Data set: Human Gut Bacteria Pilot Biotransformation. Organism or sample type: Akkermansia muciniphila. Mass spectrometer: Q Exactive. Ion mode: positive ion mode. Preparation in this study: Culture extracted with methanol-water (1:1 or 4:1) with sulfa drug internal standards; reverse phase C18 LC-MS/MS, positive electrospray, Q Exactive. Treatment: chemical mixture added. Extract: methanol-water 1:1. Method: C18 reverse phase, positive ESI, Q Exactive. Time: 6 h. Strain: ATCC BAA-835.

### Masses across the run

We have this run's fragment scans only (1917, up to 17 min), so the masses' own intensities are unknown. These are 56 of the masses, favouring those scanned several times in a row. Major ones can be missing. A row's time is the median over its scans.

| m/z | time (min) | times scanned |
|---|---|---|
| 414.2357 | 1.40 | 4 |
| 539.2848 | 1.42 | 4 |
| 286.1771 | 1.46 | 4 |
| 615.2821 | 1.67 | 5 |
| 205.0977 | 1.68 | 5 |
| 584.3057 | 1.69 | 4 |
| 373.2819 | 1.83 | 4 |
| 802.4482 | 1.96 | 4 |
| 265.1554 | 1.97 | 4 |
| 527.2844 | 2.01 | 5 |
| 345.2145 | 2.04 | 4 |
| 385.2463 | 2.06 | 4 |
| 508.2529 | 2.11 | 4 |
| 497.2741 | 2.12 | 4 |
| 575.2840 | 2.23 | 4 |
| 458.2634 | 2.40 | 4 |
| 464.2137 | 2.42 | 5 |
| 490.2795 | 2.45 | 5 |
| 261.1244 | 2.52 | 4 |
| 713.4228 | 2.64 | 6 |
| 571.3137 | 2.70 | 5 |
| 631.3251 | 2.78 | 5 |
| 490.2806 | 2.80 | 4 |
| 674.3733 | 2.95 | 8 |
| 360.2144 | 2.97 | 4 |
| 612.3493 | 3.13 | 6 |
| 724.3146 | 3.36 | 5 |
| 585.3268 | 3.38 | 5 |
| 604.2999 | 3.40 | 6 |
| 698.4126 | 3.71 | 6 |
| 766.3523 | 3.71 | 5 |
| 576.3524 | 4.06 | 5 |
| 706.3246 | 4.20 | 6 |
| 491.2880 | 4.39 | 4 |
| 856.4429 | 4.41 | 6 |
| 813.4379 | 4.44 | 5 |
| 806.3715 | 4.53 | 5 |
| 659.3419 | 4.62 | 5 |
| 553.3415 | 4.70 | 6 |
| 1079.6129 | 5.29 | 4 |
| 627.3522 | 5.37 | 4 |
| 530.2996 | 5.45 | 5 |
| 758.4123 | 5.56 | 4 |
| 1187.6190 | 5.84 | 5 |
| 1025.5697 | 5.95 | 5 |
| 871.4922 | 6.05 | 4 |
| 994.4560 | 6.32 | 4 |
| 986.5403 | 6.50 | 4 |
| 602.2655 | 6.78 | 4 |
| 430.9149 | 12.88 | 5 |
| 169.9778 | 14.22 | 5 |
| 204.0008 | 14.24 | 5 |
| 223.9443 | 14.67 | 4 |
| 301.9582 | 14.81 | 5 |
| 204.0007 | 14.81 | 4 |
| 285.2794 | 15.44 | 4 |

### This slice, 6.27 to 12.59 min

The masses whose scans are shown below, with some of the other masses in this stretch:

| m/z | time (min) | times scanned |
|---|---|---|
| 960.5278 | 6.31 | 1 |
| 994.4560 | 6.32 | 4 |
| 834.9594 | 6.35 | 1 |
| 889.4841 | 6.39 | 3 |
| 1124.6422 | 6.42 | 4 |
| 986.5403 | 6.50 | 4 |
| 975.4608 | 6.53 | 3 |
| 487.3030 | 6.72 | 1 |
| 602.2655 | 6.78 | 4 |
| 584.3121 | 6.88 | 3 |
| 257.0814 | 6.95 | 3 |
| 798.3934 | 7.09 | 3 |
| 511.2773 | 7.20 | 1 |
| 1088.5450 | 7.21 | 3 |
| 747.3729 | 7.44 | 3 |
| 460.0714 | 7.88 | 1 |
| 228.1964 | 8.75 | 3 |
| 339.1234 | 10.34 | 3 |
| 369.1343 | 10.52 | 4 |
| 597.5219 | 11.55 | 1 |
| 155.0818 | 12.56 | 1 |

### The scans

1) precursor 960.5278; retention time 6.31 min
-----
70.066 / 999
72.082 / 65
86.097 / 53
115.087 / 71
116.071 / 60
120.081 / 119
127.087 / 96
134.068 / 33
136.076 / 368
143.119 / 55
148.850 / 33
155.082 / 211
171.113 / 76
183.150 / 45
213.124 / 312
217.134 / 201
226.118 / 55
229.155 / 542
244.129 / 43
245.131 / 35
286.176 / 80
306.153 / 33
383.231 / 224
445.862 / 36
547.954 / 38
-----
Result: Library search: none. No formula scored well. Fragments with one fitting formula: 171.113 C8H15N2O2+, 155.082 C7H11N2O2+, 143.119 C7H15N2O+, 136.076 C8H10NO+, 127.087 C6H11N2O+, 120.081 C8H10N+, 116.071 C5H10NO2+, 115.087 C5H11N2O+, 86.097 C5H12N+, 70.066 C4H8N+.

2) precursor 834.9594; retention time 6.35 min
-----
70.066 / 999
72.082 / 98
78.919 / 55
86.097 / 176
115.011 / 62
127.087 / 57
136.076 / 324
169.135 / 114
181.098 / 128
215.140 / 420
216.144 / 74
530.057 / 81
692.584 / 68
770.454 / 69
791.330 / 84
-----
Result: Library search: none. No formula scored well. Fragments with one fitting formula: 169.135 C9H17N2O+, 136.076 C8H10NO+, 127.087 C6H11N2O+, 86.097 C5H12N+, 72.082 C4H10N+, 70.066 C4H8N+.

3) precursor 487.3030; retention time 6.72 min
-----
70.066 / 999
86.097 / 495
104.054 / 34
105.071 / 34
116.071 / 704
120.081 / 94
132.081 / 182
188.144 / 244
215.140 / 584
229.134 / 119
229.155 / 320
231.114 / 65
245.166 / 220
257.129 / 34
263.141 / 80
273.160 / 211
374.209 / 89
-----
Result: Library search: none. Ranked ion formulas (unconfirmed): C24H43N2O8+, score 0.44. Fragments with one fitting formula: 132.081 C9H10N+, 120.081 C8H10N+, 116.071 C5H10NO2+, 86.097 C5H12N+, 70.066 C4H8N+.

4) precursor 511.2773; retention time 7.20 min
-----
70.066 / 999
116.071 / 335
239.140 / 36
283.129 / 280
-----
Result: Likely formula C24H38N4O8 ([M+H]+, ion C24H39N4O8+). This scan alone may not settle the call.
Annotated peaks: m/z 70.066 C4H8N+ | m/z 116.071 C5H10NO2+ | m/z 283.129 C13H19N2O5+

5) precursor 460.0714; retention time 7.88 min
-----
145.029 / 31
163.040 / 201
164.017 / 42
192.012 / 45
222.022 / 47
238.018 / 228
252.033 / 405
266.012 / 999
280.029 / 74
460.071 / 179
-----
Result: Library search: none. Ranked ion formulas (unconfirmed): C21H18NO9S+, score 0.57. Under C21H18NO9S+: peaks explained: 280.029 C12H10NO5S+, 266.012 C11H8NO5S+, 252.033 C11H10NO4S+, 238.018 C10H8NO4S+, 222.022 C10H8NO3S+, 192.012 C9H6NO2S+, 164.017 C8H6NOS+, 163.040 C9H7O3+.

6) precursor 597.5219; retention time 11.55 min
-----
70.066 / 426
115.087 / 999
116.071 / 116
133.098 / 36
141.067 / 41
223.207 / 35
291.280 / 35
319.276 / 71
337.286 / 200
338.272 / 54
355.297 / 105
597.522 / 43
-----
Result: Likely formula C35H68N2O5 ([M+H]+, ion C35H69N2O5+). Class: Carboxylic acids and derivatives.
Ranked candidates for C35H68N2O5 [M+H]+: CCCCCCCCCCCCC(CC(=O)NC(CCCN)C(=O)O)OC(=O)CCCCCCCCCCCC(C)C (in silico) (0.10) | CC(C)CCCCCCCCCCCC(=O)OC(CCCCCCCCCC(C)C)CC(=O)NC(CCCN)C(=O)O (in silico) (0.05) | CCCCCCCCCCCCCCC(=O)OC(CCCCCCC)CCCCCCC(=O)NC(CCCN)C(=O)O (0.03) | 5-amino-2-(9-undecanoyloxynonadecanoylamino)pentanoic acid, CCCCCCCCCCC(=O)OC(CCCCCCCCCC)CCCCCCCC(=O)NC(CCCN)C(=O)O (0.03) | not listed (0.79)
Annotated peaks: m/z 70.066 C4H8N+ | m/z 115.087 C5H11N2O+ | m/z 116.071 C5H10NO2+ | m/z 141.067 C6H9N2O2+ | m/z 319.276 C20H35N2O+ | m/z 337.286 C20H37N2O2+ | m/z 355.297 C20H39N2O3+ | m/z 597.522 precursor

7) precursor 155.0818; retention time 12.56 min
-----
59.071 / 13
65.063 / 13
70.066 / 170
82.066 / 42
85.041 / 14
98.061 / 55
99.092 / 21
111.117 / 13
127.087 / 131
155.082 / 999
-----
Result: [M+H]+ of C7H10N2O2; probably Cyclo-prolylglycine, O=C1NCC(=O)N2CCCC12 or a near isomer.
Ranked candidates for C7H10N2O2 [M+H]+: Cyclo-prolylglycine, O=C1NCC(=O)N2CCCC12 (0.46) | not listed (0.54)
Annotated peaks: m/z 70.066 C4H8N+ (loss of C3H3NO2) | m/z 82.066 C5H8N+ (loss of C2H3NO2) | m/z 85.041 C3H5N2O+ (loss of C4H6O) | m/z 98.061 C5H8NO+ (loss of C2H3NO) | m/z 99.092 C5H11N2+ (loss of C2O2) | m/z 127.087 C6H11N2O+ (loss of CO) | m/z 155.082 precursor

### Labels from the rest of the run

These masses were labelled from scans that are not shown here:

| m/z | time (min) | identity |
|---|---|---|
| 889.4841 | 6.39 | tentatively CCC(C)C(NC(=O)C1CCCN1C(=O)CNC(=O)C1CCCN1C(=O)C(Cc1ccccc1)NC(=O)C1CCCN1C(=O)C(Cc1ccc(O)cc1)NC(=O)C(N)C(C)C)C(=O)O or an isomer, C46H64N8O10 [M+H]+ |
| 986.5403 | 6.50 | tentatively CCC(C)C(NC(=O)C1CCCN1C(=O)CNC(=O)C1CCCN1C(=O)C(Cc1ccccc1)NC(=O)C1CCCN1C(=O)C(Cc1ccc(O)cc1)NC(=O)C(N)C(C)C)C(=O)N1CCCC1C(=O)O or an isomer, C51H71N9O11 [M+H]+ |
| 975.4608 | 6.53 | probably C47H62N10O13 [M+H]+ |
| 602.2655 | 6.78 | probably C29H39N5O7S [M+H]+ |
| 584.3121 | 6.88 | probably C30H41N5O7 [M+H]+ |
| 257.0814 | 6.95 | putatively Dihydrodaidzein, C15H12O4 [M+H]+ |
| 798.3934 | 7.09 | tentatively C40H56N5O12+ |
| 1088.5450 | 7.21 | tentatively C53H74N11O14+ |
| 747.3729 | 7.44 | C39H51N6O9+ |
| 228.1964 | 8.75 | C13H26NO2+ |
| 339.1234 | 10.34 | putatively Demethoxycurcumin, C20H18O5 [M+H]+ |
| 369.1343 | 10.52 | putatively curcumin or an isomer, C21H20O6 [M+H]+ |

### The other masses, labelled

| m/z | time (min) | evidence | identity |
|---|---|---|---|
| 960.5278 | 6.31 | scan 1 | unknown |
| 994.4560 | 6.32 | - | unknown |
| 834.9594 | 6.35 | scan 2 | unknown |
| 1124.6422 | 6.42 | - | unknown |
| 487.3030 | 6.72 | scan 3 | unknown |
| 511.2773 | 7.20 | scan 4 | probably C24H38N4O8 [M+H]+ |
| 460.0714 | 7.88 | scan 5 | unknown |
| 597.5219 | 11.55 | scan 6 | probably C35H68N2O5 [M+H]+ |
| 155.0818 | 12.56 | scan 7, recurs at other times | likely Cyclo-prolylglycine or an isomer, C7H10N2O2 [M+H]+ (perhaps background, or a peak's tail) |